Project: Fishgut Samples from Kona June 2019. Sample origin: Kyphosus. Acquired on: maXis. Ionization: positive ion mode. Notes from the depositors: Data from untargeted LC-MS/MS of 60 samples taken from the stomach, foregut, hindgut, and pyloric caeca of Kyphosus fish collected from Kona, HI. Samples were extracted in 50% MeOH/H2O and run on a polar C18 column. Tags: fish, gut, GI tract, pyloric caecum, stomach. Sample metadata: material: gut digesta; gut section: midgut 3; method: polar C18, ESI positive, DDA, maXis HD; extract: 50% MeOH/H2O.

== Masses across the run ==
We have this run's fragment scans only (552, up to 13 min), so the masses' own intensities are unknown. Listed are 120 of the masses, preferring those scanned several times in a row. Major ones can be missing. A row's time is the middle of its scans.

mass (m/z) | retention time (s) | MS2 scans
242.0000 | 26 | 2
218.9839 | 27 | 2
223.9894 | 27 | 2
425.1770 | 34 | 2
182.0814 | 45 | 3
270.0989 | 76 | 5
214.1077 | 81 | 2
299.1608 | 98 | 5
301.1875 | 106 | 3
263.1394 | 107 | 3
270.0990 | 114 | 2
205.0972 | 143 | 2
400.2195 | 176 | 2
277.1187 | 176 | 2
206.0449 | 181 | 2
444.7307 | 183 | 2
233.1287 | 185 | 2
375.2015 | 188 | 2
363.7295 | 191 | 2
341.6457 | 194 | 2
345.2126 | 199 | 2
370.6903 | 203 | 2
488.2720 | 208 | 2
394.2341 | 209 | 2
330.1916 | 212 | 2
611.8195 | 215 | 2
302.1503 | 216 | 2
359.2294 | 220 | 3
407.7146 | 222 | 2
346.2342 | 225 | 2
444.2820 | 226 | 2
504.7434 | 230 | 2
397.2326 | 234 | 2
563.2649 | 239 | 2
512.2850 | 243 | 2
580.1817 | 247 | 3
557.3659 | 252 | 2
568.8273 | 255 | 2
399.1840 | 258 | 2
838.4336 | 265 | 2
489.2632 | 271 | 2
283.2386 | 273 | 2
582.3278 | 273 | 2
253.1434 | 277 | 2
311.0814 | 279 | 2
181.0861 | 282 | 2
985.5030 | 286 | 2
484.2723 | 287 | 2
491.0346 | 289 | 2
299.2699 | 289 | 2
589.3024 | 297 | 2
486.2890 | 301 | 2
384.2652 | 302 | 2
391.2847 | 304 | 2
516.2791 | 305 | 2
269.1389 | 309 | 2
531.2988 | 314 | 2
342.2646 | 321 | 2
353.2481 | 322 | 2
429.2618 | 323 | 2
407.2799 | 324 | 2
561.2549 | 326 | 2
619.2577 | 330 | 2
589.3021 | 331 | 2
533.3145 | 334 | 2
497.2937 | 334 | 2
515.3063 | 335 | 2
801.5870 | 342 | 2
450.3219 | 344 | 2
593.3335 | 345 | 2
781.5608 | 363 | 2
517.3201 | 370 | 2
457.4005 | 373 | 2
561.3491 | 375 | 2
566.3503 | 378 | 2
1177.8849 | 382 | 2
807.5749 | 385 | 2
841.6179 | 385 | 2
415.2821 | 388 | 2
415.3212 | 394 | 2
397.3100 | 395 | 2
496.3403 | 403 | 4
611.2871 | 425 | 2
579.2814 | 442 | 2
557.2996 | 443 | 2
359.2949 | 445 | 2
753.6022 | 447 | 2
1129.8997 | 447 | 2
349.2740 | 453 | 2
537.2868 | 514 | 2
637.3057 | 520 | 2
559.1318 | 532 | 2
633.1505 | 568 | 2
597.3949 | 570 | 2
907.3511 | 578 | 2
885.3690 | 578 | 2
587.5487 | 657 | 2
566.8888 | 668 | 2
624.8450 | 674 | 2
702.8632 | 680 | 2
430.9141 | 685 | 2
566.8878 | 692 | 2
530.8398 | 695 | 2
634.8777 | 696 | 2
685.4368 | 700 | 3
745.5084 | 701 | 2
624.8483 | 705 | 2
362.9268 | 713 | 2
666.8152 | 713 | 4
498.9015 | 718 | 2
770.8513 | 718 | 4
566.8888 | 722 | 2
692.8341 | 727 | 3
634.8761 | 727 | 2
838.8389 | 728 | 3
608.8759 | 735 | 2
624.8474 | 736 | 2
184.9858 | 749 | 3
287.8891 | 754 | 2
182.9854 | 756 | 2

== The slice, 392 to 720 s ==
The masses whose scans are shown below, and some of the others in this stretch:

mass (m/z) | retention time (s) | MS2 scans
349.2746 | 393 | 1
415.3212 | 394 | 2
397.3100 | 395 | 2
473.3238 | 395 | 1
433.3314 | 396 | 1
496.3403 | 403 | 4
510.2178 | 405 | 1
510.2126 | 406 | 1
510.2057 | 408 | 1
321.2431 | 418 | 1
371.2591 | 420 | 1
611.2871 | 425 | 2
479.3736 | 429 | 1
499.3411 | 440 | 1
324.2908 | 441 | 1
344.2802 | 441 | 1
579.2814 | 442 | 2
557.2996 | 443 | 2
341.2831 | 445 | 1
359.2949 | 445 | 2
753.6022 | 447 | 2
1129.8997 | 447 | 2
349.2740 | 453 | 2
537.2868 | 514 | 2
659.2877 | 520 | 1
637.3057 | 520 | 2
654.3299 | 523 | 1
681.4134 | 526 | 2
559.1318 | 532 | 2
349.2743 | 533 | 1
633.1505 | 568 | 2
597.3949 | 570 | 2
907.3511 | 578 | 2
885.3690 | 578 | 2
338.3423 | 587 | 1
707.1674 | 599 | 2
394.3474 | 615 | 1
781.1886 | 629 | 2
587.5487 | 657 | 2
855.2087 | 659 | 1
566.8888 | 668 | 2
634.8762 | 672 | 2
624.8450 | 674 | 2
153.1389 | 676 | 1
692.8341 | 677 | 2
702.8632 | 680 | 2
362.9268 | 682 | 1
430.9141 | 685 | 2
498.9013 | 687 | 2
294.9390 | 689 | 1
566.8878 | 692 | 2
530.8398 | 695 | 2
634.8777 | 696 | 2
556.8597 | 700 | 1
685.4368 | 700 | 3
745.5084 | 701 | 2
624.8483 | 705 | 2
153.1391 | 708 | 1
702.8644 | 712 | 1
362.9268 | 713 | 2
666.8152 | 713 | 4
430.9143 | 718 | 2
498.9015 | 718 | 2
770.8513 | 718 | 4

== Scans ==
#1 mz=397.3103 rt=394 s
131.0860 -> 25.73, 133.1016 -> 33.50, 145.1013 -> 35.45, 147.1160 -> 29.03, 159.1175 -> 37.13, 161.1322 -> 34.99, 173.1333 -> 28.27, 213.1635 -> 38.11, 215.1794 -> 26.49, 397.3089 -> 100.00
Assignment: Composition C27H41O2+; not identified further. (p = 1.00).
Annotated peaks: 131.0860 C10H11+; 133.1016 C10H13+; 145.1013 C11H13+; 147.1160 C11H15+; 159.1175 C12H15+; 161.1322 C12H17+; 173.1333 C13H17+; 213.1635 C16H21+; 215.1794 C16H23+; 397.3089 precursor

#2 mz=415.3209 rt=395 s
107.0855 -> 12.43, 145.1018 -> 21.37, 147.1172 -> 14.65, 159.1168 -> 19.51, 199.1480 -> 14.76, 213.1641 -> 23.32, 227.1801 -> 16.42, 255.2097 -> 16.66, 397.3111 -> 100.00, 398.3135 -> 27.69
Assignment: trihydroxycholestanoic acid, C27H46O5, [M+H-2H2O]+, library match (level 2). SMILES CC(CCCC(C)C1CCC2C3C(O)CC4CC(O)CCC4(C)C3CC(O)C12C)C(=O)O.
Annotated peaks: 107.0855 C8H11+; 145.1018 C11H13+; 147.1172 C11H15+; 159.1168 C12H15+; 199.1480 C15H19+; 213.1641 C16H21+; 227.1801 C17H23+; 255.2097 C19H27+; 397.3111 C27H41O2+ (H2O lost)

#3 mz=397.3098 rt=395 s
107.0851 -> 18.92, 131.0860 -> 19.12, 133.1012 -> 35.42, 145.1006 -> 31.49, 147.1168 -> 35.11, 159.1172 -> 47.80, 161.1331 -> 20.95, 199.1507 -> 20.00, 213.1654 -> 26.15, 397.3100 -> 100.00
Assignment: Composition C27H41O2+; not identified further. (p = 0.99).
Annotated peaks: 107.0851 C8H11+; 131.0860 C10H11+; 133.1012 C10H13+; 145.1006 C11H13+; 147.1168 C11H15+; 159.1172 C12H15+; 161.1331 C12H17+; 397.3100 precursor

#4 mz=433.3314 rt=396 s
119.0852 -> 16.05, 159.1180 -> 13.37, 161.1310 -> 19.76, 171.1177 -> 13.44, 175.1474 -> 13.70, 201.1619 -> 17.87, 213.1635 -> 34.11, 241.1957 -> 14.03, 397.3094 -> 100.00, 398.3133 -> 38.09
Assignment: Comes out with scan 2, and together they fit one molecule, C27H46O5, as [M+H-2H2O]+ there and [M+H-H2O]+ here. [M+H-H2O]+, C27H46O5, CC(CCCC(C)C1CCC2C3C(O)CC4CC(O)CCC4(C)C3CC(O)C12C)C(=O)O, trihydroxycholestanoic acid [level 2].
Annotated peaks: 119.0852 C9H11+; 171.1177 C13H15+; 175.1474 C13H19+; 213.1635 C16H21+; 241.1957 C18H25+; 397.3094 C27H41O2+ (2 H2O lost)

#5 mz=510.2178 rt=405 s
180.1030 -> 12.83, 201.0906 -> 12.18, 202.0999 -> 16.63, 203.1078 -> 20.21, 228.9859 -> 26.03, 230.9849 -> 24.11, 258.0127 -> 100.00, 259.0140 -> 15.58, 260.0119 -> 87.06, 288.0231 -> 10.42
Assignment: Likely calcium adduct ion: CaC16H39N4O10Na+. (p = 0.59)

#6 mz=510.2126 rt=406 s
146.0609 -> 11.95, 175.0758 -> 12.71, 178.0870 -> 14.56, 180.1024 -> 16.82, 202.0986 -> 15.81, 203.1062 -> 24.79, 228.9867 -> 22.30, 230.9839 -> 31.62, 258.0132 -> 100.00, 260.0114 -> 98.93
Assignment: No annotation.

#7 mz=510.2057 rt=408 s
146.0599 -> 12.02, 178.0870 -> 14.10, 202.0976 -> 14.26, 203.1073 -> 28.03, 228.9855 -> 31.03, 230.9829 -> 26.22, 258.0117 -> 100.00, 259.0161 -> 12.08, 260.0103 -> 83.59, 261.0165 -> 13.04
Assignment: No confident match or formula.

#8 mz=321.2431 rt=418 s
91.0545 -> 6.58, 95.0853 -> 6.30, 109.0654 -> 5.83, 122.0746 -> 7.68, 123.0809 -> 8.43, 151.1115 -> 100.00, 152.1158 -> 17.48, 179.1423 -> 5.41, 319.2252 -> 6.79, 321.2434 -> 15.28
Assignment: [M+H]+ of C20H32O3; a weak lead is 11-(3,4-dimethyl-5-propylfuran-2-yl)undec-10-enoic acid, CCCc1oc(C=CCCCCCCCCC(=O)O)c(C)c1C or something close to it. (p = 0.60).
Annotated peaks: 91.0545 C7H7+; 95.0853 C7H11+; 109.0654 C7H9O+; 123.0809 C8H11O+; 151.1115 C10H15O+; 179.1423 C12H19O+; 321.2434 precursor

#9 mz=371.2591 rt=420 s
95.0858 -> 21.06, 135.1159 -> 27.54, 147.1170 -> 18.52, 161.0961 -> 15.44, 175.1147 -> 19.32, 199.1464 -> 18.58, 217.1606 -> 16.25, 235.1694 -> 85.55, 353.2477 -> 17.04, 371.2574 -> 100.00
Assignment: Composition C24H35O3+; not identified further. (p = 1.00).
Annotated peaks: 95.0858 C7H11+; 135.1159 C10H15+; 147.1170 C11H15+; 161.0961 C11H13O+; 235.1694 C15H23O2+; 353.2477 C24H33O2+ (H2O lost); 371.2574 precursor

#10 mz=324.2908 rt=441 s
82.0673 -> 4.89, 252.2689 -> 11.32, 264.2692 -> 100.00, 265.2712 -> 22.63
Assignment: Ion C20H38NO2+, likely [M+H]+ of C20H37NO2; structure open. A better scan would help confirm this. (p = 0.83).
Annotated peaks: 252.2689 C17H34N+ (C3H4O2 lost); 264.2692 C18H34N+ (C2H4O2 lost)

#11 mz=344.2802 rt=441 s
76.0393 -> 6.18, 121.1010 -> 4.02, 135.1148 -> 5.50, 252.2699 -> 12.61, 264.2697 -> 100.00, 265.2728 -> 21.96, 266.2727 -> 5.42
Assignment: Tentative formulas, best first: C19H38NO4+ 0.82. Under C19H38NO4+: fragment formulas: 264.2697 C18H34N+, 252.2699 C17H34N+, 121.1010 C9H13+, 76.0393 C2H6NO2+.

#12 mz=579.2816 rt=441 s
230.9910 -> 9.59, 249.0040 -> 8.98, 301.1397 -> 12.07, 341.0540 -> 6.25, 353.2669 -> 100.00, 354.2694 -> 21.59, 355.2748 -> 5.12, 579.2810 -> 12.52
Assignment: Probably SQMG 16:0, C25H48O11S, as [M+Na]+. (p = 0.74).
Annotated peaks: 341.0540 C11H17O10S+; 353.2669 C19H38NaO4+; 579.2810 precursor

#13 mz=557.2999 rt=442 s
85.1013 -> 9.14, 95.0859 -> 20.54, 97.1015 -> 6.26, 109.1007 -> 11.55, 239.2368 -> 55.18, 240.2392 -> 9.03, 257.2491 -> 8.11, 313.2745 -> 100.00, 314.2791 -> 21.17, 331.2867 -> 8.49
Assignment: Comes out with scan 12, and the two masses fit one molecule, C25H48O11S, as [M+Na]+ there and [M+H]+ here. A weak lead: SQMG 16:0, C25H48O11S, [M+H]+. (p = 0.66).
Annotated peaks: 85.1013 C6H13+; 95.0859 C7H11+; 97.1015 C7H13+; 109.1007 C8H13+; 239.2368 C16H31O+; 313.2745 C19H37O3+

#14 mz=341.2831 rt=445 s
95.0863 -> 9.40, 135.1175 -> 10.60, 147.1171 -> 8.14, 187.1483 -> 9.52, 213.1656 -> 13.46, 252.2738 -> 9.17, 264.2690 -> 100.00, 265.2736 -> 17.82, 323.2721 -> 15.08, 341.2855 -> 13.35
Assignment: Losses from the precursor: H2O to 323.2721. Low-mass fragments fit 147.1171 C11H15+, 135.1175 C10H15+, 95.0863 C7H11+.

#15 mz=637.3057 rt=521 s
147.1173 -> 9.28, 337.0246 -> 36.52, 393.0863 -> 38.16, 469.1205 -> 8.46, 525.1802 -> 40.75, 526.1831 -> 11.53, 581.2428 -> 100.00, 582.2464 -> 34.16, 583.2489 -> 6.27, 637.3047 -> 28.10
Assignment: Tentative composition C33H51O8P2+. (p = 0.58).
Possible structures for C33H50O8P2 [M+H]+ (probability): CC(C)(C)c1ccc(OP2(=O)OCC3(CO2)COP(=O)(Oc2ccc(C(C)(C)C)cc2C(C)(C)C)OC3)c(C(C)(C)C)c1: 0.47; something else: 0.53
Annotated peaks: 147.1173 C11H15+; 393.0863 C15H23O8P2+; 525.1802 C25H35O8P2+; 581.2428 C29H43O8P2+ (C4H8 lost); 637.3047 precursor

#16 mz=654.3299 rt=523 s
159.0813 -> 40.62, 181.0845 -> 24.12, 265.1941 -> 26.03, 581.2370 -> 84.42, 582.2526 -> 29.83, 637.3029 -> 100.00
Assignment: Losses from the precursor: NH3 to 637.3029.

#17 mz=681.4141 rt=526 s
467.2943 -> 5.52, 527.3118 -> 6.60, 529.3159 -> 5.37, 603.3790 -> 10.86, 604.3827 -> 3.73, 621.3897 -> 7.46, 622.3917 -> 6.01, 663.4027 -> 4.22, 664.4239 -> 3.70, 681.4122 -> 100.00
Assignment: [M+Na]+ of C42H58O6, probably Fucoxanthin, CC(=O)OC1CC(C)(C)C(=C=CC(C)=CC=CC(C)=CC=CC=C(C)C=CC=C(C)C(=O)CC23OC2(C)CC(O)CC3(C)C)C(C)(O)C1. (p = 0.78).
Possible structures for C42H58O6 [M+Na]+ (probability): Fucoxanthin, CC(=O)OC1CC(C)(C)C(=C=CC(C)=CC=CC(C)=CC=CC=C(C)C=CC=C(C)C(=O)CC23OC2(C)CC(O)CC3(C)C)C(C)(O)C1: 0.78; CC(=O)OC1CC(C)(C)C2(C=CC(C)=CC=CC(C)=CC=CC=C(C)C=CC=C(C)C(=O)CC34OC3(C)CC(O)CC4(C)C)OC2(C)C1: 0.03; something else: 0.19
Annotated peaks: 527.3118 C33H44NaO4+; 603.3790 C40H52NaO3+ (C2H6O3 lost); 621.3897 C40H54NaO4+ (C2H4O2 lost); 663.4027 C42H56NaO5+ (H2O lost); 681.4122 precursor

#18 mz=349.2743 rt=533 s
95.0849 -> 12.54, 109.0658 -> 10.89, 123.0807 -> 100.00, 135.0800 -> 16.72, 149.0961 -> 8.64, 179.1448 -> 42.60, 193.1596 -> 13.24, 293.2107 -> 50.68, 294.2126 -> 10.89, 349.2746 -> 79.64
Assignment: Ion C22H37O3+, likely [M+H]+ of C22H36O3; structure open. (p = 0.79).
Possible structures for C22H36O3 [M+H]+ (probability): CCCC=Cc1oc(CCCCCCCCCCC(=O)O)c(C)c1C: 0.24; something else: 0.76
Annotated peaks: 95.0849 C7H11+; 123.0807 C8H11O+; 135.0800 C9H11O+; 149.0961 C10H13O+; 193.1596 C13H21O+; 293.2107 C18H29O3+ (C4H8 lost); 349.2746 precursor

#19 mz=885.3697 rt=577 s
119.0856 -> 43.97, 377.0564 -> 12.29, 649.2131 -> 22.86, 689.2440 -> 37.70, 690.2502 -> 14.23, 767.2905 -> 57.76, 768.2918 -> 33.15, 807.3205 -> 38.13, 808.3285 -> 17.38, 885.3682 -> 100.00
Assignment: [M+H]+ of C53H58O8P2; best candidate, uncertain: CC(C)(c1ccccc1)c1ccc(OP2(=O)OCC3(CO2)COP(=O)(Oc2ccc(C(C)(C)c4ccccc4)cc2C(C)(C)c2ccccc2)OC3)c(C(C)(C)c2ccccc2)c1. (p = 0.55).
Possible structures for C53H58O8P2 [M+H]+ (probability): CC(C)(c1ccccc1)c1ccc(OP2(=O)OCC3(CO2)COP(=O)(Oc2ccc(C(C)(C)c4ccccc4)cc2C(C)(C)c2ccccc2)OC3)c(C(C)(C)c2ccccc2)c1: 0.55; something else: 0.45
Annotated peaks: 119.0856 C9H11+; 768.2918 C51H46O3P2+•; 807.3205 C47H53O8P2+ (C6H6 lost); 808.3285 C47H54O8P2+•; 885.3682 precursor

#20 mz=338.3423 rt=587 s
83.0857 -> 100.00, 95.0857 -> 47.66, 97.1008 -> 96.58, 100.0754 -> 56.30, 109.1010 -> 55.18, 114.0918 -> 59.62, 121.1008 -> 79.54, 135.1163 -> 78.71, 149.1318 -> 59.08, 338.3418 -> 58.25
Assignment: Ion C22H44NO+, likely [M+H]+ of C22H43NO; structure open. (p = 0.97).
Annotated peaks: 83.0857 C6H11+; 95.0857 C7H11+; 97.1008 C7H13+; 100.0754 C5H10NO+; 109.1010 C8H13+; 114.0918 C6H12NO+; 121.1008 C9H13+; 135.1163 C10H15+; 149.1318 C11H17+; 338.3418 precursor

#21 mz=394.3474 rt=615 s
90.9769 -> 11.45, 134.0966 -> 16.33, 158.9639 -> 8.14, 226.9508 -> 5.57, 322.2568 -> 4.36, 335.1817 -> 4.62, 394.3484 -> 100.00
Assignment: [M+H]+ of C28H43N; best candidate, uncertain: DODPA, CC(C)(C)CC(C)(C)c1ccc(Nc2ccc(C(C)(C)CC(C)(C)C)cc2)cc1.

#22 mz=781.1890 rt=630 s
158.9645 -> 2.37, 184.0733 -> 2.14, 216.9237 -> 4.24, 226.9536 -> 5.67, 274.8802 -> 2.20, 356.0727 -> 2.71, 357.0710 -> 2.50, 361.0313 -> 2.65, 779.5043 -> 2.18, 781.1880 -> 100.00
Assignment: Reads as siloxane background ion. A better scan would help confirm this. (p = 0.93)

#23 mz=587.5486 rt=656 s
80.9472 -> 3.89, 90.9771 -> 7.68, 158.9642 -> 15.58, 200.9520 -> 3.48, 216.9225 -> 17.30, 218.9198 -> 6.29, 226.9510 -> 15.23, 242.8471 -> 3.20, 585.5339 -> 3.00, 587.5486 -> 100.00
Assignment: Reads as inorganic or metal-containing ion. (p = 0.80)

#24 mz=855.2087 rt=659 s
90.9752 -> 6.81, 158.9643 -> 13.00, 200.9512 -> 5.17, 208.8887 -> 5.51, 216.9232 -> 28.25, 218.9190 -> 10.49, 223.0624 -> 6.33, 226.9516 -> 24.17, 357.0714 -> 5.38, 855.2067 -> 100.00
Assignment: Reads as siloxane background ion. A better scan would help confirm this. (p = 0.93)

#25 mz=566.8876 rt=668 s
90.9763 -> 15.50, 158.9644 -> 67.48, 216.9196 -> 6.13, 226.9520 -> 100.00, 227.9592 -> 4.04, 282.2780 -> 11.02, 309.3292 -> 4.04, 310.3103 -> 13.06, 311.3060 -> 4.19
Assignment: Reads as salt cluster ion. (p = 0.80)

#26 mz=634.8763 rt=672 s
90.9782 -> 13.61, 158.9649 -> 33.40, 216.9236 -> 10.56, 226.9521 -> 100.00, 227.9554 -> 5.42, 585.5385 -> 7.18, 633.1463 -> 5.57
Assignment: Reads as salt cluster ion. (p = 0.80)

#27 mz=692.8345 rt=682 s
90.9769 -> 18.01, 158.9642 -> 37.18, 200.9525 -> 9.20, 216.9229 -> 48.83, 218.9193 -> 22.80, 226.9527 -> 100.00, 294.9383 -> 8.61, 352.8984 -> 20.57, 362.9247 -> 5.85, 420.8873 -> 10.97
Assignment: Reads as inorganic or metal-containing ion. (p = 0.80)

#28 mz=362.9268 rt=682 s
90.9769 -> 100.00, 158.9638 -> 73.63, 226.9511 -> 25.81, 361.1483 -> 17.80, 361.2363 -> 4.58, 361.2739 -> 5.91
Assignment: Reads as salt cluster ion. (p = 0.80)

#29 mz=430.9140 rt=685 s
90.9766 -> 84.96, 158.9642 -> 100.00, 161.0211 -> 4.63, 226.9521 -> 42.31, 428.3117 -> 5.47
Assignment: Reads as salt cluster ion. (p = 0.84)

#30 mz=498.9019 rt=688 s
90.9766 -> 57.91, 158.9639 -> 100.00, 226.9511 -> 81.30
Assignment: Reads as salt cluster ion. (p = 0.96)

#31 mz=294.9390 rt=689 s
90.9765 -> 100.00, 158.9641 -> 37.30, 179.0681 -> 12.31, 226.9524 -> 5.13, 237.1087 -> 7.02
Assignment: Reads as salt cluster ion. (p = 0.80)

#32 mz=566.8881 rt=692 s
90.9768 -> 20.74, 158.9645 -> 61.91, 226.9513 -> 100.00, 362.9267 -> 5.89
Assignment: Reads as salt cluster ion. (p = 0.80)

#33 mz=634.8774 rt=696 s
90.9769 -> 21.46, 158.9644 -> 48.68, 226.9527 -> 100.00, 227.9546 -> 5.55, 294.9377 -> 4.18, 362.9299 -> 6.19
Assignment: Reads as salt cluster ion. (p = 0.80)

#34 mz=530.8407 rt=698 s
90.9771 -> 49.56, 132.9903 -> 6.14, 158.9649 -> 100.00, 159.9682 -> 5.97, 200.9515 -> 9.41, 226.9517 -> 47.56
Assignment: Likely salt cluster ion: C5H9O12Cl2Na7K+. (p = 0.85)

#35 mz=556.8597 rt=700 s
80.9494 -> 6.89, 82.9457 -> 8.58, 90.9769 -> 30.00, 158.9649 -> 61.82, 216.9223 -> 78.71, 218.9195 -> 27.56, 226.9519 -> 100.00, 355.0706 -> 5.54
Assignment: Reads as inorganic or metal-containing ion. (p = 0.80)

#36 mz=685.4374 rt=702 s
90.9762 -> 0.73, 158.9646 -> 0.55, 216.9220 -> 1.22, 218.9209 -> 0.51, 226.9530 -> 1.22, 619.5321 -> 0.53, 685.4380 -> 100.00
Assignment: Composition C42H63NaO4P+; not identified further. Another ion of the same compound would help confirm this.

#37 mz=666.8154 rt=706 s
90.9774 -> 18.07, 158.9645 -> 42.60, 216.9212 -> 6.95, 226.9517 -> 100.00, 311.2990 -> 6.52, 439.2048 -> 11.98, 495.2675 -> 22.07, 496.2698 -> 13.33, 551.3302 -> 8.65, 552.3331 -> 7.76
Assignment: Reads as inorganic or metal-containing ion. A better scan would help confirm this. (p = 0.78)

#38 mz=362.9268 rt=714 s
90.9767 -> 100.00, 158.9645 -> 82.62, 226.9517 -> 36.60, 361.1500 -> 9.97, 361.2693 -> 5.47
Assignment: Reads as salt cluster ion. (p = 0.80)

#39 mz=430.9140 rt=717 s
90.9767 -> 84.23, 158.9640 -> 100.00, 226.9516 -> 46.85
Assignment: Reads as salt cluster ion. (p = 0.84)

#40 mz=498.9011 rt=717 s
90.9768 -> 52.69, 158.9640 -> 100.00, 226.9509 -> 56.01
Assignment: Reads as salt cluster ion. (p = 0.96)

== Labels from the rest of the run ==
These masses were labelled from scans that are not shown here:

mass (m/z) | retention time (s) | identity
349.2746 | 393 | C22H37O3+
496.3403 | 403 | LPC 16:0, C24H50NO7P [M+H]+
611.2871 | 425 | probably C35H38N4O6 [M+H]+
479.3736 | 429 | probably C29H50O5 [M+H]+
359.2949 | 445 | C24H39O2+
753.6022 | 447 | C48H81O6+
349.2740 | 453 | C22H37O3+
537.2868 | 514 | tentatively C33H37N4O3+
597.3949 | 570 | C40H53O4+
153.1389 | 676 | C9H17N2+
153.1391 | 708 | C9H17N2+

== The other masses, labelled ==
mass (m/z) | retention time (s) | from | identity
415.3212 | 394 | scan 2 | putatively trihydroxycholestanoic acid, C27H46O5 [M+H-2H2O]+
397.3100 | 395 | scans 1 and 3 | C27H41O2+
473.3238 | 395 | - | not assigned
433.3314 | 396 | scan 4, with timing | probably [M+H-H2O]+ of the molecule that gives 415.3212 (putatively trihydroxycholestanoic acid)
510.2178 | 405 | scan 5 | probably a calcium adduct ion
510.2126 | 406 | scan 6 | not assigned
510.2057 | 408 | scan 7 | not assigned
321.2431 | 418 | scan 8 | tentatively 11-(3,4-dimethyl-5-propylfuran-2-yl)undec-10-enoic acid or an isomer, C20H32O3 [M+H]+
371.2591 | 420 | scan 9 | C24H35O3+
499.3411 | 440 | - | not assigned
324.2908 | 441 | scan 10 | probably C20H37NO2 [M+H]+
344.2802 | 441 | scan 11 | not assigned
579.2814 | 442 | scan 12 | likely SQMG 16:0, C25H48O11S [M+Na]+
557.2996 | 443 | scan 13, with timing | probably [M+H]+ of the molecule that gives 579.2814 (likely SQMG 16:0)
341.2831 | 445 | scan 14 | not assigned
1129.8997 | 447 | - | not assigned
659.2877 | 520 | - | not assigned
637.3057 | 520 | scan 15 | tentatively C33H51O8P2+
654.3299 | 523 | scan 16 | not assigned
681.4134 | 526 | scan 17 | likely Fucoxanthin, C42H58O6 [M+Na]+
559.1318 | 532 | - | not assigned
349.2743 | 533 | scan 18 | probably C22H36O3 [M+H]+
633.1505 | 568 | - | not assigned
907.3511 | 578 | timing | probably [M+Na]+ of the molecule that gives 885.3690 (C53H58O8P2), usually a lab contaminant
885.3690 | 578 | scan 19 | tentatively CC(C)(c1ccccc1)c1ccc(OP2(=O)OCC3(CO2)COP(=O)(Oc2ccc(C(C)(C)c4ccccc4)cc2C(C)(C)c2ccccc2)OC3)c(C(C)(C)c2ccccc2)c1, C53H58O8P2 [M+H]+, usually a lab contaminant
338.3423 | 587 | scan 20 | probably C22H43NO [M+H]+
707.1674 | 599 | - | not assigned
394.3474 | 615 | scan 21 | tentatively DODPA, C28H43N [M+H]+, usually a lab contaminant
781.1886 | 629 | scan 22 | probably a siloxane background ion
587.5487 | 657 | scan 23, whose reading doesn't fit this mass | not assigned
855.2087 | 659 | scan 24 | probably a siloxane background ion
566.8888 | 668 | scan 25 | probably a salt cluster ion
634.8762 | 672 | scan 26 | probably a salt cluster ion
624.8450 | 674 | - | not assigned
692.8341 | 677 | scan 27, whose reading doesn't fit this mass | not assigned
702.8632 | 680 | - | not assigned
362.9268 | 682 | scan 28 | probably a salt cluster ion
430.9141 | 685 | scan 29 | probably a salt cluster ion
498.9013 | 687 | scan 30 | probably a salt cluster ion
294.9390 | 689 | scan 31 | probably a salt cluster ion
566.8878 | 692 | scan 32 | probably a salt cluster ion
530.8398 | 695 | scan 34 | probably a salt cluster ion
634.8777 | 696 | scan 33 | probably a salt cluster ion
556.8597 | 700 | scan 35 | probably an inorganic or metal-containing ion
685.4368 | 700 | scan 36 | probably C42H63NaO4P+
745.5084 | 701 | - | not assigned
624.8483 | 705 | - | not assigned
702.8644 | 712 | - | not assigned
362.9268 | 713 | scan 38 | probably a salt cluster ion
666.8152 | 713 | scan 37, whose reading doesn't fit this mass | not assigned
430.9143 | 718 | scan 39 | probably a salt cluster ion
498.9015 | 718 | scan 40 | probably a salt cluster ion
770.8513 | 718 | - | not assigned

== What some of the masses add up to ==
- At 394 s, 2 masses probably come from one molecule, putatively trihydroxycholestanoic acid (C27H46O5): 415.3212 [M+H-2H2O]+ and 433.3314 [M+H-H2O]+.
- At 442 s, 2 masses probably come from one molecule, likely SQMG 16:0 (C25H48O11S): 579.2814 [M+Na]+ and 557.2996 [M+H]+.
- At 578 s, 2 masses probably come from one molecule, tentatively CC(C)(c1ccccc1)c1ccc(OP2(=O)OCC3(CO2)COP(=O)(Oc2ccc(C(C)(C)c4ccccc4)cc2C(C)(C)c2ccccc2)OC3)c(C(C)(C)c2ccccc2)c1 (C53H58O8P2), usually a lab contaminant: 885.3690 [M+H]+ and 907.3511 [M+Na]+.